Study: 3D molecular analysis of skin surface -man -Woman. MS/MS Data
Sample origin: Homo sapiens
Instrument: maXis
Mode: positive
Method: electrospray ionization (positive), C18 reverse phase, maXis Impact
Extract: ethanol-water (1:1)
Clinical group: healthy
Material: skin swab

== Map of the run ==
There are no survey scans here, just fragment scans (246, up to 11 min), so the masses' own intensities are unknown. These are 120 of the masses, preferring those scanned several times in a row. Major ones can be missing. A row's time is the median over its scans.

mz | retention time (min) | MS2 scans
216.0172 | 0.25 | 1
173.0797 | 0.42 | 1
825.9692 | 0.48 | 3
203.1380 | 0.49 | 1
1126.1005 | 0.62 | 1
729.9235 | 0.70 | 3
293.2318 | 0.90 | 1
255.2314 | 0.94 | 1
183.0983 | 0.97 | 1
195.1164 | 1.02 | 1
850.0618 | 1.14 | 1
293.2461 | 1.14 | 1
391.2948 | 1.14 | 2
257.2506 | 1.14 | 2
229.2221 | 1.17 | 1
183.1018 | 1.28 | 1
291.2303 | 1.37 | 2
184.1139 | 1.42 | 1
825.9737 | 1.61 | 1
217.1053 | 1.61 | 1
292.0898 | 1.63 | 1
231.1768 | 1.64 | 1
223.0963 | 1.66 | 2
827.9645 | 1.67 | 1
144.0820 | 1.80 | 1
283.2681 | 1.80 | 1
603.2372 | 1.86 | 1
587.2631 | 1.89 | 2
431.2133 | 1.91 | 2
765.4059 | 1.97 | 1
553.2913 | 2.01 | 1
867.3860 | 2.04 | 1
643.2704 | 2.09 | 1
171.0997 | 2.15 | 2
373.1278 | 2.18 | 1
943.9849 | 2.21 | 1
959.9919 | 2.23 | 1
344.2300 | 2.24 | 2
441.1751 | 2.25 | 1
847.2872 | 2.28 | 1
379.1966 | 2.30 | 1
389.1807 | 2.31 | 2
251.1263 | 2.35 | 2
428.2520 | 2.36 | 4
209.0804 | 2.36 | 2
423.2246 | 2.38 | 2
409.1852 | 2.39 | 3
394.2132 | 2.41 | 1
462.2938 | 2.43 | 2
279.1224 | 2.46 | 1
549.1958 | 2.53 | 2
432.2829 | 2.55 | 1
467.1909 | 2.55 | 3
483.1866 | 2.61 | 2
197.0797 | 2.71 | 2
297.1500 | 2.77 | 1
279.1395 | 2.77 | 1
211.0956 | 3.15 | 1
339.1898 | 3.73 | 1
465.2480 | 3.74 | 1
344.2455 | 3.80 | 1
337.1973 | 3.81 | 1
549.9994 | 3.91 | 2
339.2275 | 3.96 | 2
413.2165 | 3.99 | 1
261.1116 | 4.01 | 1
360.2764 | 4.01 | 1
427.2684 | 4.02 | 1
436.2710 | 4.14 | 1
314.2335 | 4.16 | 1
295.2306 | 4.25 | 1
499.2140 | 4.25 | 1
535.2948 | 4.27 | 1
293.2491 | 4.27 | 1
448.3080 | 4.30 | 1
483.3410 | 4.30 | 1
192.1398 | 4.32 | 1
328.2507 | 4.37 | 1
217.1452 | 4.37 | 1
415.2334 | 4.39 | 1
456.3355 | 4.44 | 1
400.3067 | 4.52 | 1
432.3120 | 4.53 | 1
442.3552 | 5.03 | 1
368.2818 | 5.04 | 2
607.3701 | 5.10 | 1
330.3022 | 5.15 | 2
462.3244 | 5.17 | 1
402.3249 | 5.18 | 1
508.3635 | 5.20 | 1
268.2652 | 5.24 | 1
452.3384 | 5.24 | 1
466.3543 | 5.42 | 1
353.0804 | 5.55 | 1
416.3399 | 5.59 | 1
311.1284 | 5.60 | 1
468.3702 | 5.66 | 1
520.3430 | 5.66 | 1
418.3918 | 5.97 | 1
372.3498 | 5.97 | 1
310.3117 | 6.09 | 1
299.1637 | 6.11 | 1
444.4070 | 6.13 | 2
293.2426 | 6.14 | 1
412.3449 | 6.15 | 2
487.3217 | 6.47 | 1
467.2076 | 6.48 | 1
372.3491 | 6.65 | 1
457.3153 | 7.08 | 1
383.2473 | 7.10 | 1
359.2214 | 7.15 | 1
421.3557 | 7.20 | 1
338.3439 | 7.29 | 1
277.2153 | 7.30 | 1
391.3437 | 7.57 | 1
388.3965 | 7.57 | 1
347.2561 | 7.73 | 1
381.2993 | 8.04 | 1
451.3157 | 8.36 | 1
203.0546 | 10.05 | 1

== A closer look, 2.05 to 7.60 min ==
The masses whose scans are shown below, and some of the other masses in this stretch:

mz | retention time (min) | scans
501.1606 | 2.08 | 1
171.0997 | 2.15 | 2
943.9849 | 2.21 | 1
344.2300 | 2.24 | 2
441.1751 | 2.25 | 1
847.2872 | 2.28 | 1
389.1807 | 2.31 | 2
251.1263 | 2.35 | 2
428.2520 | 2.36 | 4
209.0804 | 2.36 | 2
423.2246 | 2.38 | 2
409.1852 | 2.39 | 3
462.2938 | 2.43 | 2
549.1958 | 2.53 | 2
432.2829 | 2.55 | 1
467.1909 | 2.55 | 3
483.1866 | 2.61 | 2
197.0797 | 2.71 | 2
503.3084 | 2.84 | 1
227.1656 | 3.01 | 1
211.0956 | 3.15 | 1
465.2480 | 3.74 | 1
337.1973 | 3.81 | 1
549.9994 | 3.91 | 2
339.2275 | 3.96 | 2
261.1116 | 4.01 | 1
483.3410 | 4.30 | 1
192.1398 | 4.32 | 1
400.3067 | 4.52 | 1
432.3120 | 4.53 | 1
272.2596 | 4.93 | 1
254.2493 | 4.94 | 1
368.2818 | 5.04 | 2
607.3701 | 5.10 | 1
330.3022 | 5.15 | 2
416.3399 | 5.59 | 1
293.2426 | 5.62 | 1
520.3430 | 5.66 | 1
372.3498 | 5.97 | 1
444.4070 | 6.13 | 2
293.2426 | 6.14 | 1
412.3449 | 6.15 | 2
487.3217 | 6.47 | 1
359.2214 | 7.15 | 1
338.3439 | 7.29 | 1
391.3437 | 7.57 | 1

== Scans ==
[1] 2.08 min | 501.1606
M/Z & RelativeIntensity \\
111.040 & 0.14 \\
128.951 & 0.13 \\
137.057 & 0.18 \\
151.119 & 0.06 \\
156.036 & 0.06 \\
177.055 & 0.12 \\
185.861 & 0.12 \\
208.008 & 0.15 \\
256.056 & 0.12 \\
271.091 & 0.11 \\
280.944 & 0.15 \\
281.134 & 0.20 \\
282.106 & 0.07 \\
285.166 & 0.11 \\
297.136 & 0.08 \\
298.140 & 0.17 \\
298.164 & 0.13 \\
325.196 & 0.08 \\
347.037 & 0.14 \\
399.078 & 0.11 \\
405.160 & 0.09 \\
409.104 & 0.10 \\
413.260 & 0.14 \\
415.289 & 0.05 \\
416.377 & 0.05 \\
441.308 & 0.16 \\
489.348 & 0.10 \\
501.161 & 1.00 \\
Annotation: Tentative composition C20H30NaO13+. Another ion of the same compound would help confirm this.

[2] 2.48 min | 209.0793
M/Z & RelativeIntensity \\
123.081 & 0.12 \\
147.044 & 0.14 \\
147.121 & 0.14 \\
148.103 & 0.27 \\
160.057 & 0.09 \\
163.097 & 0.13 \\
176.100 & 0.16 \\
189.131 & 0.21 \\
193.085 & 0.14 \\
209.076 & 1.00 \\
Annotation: Tentative composition C9H14NaO4+. Another ion of the same compound would help confirm this.

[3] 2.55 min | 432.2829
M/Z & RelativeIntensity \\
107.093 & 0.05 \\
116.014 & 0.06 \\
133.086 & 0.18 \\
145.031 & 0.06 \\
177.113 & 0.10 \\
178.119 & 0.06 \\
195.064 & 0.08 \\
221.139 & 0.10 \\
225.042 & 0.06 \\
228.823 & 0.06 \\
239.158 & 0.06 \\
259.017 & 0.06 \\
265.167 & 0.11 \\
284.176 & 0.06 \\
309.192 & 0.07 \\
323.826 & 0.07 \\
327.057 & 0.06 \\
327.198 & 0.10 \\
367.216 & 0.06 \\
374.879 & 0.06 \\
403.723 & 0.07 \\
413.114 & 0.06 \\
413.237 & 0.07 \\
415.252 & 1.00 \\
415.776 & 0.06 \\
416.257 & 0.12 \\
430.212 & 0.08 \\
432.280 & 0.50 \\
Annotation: [M+NH4]+ of C18H38O10, probably Nonaethylene glycol, OCCOCCOCCOCCOCCOCCOCCOCCOCCO. This scan alone may not settle the call. Confidence 0.72.
Ranked candidates for C18H38O10 [M+NH4]+:
Nonaethylene glycol, OCCOCCOCCOCCOCCOCCOCCOCCOCCO 72%
other 28%
Peak assignments:
432.280: C18H42NO10+ precursor
415.252: C18H39O10+ (NH3 lost)
221.139: C10H21O5+ (piece *CCOCCOCCOCCOCCO)
195.064: C10H11O4+
177.113: C8H17O4+ (piece *CCOCCOCCOCCO)
133.086: C6H13O3+ (piece *CCOCCOCCO)

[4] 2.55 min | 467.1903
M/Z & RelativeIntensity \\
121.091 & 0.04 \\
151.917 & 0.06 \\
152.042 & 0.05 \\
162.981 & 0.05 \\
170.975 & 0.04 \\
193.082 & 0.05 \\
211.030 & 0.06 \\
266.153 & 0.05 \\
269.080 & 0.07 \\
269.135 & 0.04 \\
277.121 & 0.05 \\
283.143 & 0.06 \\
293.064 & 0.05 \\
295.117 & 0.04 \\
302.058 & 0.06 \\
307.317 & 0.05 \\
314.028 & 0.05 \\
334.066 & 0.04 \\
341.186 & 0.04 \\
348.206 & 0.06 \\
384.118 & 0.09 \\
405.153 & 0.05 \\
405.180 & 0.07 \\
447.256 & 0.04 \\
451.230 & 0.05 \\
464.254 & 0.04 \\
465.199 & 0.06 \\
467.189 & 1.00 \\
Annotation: Tentative composition C21H32NaO10+. Another ion of the same compound would help confirm this.

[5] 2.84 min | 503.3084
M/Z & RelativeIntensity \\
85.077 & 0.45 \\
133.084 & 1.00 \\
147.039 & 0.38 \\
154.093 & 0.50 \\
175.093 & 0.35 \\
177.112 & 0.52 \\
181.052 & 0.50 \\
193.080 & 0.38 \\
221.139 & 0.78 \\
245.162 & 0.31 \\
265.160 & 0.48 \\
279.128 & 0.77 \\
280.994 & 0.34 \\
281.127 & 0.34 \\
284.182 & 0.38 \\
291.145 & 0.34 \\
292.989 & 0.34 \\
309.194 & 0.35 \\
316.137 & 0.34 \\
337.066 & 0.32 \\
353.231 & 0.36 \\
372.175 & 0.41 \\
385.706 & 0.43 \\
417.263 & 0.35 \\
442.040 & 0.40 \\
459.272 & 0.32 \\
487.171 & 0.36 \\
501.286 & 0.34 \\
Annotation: Tentative composition C22H47O12+. This scan alone may not settle the call. Some main peaks are unassigned, so the spectrum may be mixed.

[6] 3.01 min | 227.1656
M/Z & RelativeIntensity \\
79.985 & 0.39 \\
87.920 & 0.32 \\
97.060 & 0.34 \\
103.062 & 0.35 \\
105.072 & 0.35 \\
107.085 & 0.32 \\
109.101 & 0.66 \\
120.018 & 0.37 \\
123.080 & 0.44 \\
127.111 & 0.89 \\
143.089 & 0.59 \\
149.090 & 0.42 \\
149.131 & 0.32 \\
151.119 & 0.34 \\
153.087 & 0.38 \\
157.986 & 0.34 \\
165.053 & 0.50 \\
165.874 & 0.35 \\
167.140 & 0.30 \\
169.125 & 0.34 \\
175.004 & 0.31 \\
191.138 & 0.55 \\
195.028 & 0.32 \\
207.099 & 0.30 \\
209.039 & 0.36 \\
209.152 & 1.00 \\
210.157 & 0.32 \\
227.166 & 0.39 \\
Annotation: Tentative composition C13H23O3+. This scan alone may not settle the call. Some main peaks are unassigned, so the spectrum may be mixed.

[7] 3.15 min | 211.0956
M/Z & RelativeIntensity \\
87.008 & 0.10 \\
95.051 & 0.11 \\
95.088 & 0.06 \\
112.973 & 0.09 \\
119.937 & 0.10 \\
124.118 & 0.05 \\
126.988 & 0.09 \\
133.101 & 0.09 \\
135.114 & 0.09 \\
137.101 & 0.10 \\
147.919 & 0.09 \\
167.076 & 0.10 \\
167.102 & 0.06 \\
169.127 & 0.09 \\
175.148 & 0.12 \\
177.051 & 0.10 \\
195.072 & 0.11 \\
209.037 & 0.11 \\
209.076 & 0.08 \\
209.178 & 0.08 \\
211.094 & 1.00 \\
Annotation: Tentative composition C9H16NaO4+. Another ion of the same compound would help confirm this.

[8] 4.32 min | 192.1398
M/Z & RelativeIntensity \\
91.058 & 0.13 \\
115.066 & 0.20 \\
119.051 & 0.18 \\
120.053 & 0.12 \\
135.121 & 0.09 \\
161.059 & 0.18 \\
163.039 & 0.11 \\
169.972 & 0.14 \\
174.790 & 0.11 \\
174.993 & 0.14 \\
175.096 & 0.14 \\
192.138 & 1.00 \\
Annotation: Tentative composition C12H18NO+. Some main peaks are unassigned, so the spectrum may be mixed.

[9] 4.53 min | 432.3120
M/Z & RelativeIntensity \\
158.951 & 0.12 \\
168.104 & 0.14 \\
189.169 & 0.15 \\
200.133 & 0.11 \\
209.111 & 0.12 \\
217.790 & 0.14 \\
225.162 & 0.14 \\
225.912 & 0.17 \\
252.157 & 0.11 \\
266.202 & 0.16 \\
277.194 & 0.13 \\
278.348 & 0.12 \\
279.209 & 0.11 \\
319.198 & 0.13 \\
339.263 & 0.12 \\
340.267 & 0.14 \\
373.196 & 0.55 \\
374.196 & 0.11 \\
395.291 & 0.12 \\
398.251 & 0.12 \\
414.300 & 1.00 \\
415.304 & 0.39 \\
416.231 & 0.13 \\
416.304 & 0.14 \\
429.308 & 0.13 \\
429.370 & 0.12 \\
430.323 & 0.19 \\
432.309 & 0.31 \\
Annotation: Tentative composition C26H42NO4+. Some main peaks are unassigned, so the spectrum may be mixed.

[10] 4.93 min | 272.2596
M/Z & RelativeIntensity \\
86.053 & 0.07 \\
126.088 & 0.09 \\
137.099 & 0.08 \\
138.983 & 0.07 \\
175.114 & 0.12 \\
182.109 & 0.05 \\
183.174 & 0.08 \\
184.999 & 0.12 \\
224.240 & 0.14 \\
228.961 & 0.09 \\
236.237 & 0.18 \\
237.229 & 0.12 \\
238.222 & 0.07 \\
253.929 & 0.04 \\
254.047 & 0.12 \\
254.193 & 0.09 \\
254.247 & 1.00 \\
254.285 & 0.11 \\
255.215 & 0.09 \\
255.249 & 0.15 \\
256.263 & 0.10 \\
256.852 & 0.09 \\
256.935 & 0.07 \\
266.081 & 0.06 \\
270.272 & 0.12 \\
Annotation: Tentative composition C16H34NO2+. Confidence 0.83.
Peak assignments:
254.247: C16H32NO+ (H2O lost)
236.237: C16H30N+ (2 H2O lost)
183.174: C12H23O+ (C4H11NO lost)

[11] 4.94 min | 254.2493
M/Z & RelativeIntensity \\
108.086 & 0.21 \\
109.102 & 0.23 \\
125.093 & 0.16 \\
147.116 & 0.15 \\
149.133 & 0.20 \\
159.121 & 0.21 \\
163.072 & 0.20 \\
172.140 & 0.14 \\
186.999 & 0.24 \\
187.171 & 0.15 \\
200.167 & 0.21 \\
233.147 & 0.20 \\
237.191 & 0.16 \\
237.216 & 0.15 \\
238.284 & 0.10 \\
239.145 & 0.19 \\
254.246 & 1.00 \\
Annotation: Tentative composition C16H32NO+. Another ion of the same compound would help confirm this. Some main peaks are unassigned, so the spectrum may be mixed.

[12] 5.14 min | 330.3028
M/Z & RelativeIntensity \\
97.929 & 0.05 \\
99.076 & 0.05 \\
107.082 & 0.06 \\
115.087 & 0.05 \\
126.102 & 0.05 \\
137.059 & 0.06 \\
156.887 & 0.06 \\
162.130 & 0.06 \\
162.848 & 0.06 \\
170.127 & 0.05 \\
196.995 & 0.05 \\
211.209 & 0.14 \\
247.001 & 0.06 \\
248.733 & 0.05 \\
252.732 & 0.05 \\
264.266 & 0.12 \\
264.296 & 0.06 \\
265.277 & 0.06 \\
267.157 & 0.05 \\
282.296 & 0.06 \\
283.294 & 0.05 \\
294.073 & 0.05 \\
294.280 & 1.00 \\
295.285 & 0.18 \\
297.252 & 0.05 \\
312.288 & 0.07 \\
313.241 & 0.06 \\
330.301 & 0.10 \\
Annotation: Tentative composition C19H40NO3+. Confidence 0.57.
Peak assignments:
330.301: C19H40NO3+ precursor
312.288: C19H38NO2+ (H2O lost)
294.280: C19H36NO+ (2 H2O lost)
264.266: C18H34N+

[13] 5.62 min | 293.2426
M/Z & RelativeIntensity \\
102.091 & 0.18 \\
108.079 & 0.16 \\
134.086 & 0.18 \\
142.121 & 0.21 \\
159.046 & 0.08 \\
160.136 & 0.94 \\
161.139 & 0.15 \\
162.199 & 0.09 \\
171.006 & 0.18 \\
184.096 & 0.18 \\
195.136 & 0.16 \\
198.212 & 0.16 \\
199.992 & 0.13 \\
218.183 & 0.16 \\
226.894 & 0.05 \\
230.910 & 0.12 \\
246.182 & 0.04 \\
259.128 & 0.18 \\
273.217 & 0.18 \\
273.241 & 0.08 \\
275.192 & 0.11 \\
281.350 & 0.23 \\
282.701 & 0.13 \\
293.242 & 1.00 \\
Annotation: Tentative composition C14H33N2O4+. Some main peaks are unassigned, so the spectrum may be mixed.

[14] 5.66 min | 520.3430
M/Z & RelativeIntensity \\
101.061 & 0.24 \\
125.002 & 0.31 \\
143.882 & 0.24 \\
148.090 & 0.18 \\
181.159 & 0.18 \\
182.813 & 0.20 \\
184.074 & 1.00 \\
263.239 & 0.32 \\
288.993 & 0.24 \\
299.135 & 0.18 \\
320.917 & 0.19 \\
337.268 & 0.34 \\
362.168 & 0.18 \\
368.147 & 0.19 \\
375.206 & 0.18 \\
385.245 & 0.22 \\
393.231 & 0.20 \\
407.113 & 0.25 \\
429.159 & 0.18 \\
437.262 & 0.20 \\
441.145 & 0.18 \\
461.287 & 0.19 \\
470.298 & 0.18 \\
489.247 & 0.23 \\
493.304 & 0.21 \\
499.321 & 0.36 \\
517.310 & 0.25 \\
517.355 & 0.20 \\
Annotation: Tentative composition C26H51NO7P+. This scan alone may not settle the call.

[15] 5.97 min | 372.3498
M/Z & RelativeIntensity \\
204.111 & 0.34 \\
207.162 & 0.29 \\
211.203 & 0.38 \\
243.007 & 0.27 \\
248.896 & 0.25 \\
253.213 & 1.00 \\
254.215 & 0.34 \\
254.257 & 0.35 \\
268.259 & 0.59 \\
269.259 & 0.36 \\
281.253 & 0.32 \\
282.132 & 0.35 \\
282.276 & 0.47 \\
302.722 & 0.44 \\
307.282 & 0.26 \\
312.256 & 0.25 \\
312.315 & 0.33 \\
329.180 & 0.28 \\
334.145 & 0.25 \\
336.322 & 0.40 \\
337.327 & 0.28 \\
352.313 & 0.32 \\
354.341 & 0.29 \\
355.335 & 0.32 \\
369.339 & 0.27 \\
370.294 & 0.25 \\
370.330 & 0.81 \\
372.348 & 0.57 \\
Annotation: Tentative composition C22H46NO3+. This scan alone may not settle the call. Some main peaks are unassigned, so the spectrum may be mixed.

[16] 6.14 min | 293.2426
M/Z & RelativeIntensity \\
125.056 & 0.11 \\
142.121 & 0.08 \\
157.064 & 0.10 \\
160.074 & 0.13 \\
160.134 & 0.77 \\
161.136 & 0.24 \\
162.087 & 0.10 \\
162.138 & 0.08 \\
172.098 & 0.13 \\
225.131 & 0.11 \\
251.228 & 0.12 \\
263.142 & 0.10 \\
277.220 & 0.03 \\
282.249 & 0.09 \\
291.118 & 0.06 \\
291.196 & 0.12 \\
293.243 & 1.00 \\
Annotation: [M+H]+ of C14H32N2O4, probably Edetol, CC(O)CN(CCN(CC(C)O)CC(C)O)CC(C)O.

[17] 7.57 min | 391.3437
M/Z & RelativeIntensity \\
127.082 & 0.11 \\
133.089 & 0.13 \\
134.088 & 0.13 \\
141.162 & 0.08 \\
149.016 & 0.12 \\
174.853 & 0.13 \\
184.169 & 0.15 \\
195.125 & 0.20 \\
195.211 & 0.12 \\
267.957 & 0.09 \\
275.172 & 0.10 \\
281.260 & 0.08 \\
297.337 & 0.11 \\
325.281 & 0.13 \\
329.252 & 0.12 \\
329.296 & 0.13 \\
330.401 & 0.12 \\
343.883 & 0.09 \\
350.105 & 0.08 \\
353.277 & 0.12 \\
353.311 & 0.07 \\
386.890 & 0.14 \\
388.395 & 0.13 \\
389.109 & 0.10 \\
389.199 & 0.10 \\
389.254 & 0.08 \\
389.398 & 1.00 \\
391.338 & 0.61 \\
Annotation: Tentative composition C22H47O5+. This scan alone may not settle the call. Some main peaks are unassigned, so the spectrum may be mixed.

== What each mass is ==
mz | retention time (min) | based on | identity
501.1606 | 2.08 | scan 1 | tentatively C20H30NaO13+
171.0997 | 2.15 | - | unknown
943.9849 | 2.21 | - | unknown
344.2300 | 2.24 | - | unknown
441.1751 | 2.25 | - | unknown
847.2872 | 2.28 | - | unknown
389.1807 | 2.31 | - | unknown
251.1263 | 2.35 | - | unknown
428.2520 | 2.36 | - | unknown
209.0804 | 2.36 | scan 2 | tentatively C9H14NaO4+
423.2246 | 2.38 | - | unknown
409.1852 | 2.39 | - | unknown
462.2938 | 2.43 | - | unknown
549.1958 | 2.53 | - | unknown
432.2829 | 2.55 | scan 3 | likely Nonaethylene glycol, C18H38O10 [M+NH4]+, usually a lab contaminant
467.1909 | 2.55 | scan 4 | tentatively C21H32NaO10+
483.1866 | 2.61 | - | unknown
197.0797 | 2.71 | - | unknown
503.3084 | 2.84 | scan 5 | tentatively C22H47O12+ (the spectrum may be mixed)
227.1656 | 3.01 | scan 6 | tentatively C13H23O3+ (the spectrum may be mixed)
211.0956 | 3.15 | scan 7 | tentatively C9H16NaO4+
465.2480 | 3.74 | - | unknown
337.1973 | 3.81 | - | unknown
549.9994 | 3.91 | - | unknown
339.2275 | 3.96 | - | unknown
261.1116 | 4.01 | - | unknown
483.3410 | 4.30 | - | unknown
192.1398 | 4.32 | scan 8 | tentatively C12H18NO+ (the spectrum may be mixed)
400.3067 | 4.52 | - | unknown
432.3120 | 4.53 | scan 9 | tentatively C26H42NO4+ (the spectrum may be mixed)
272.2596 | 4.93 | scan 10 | tentatively C16H34NO2+
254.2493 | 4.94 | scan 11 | tentatively C16H32NO+ (the spectrum may be mixed)
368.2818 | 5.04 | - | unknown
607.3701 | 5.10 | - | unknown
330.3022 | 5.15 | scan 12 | tentatively C19H40NO3+
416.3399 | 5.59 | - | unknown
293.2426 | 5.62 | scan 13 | tentatively C14H33N2O4+ (the spectrum may be mixed)
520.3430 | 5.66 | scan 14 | tentatively C26H51NO7P+
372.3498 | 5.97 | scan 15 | tentatively C22H46NO3+ (the spectrum may be mixed)
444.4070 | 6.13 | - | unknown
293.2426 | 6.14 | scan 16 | likely Edetol, C14H32N2O4 [M+H]+, usually a lab contaminant
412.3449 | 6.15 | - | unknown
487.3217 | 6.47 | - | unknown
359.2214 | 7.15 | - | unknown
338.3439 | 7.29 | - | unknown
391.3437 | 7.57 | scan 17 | tentatively C22H47O5+ (the spectrum may be mixed)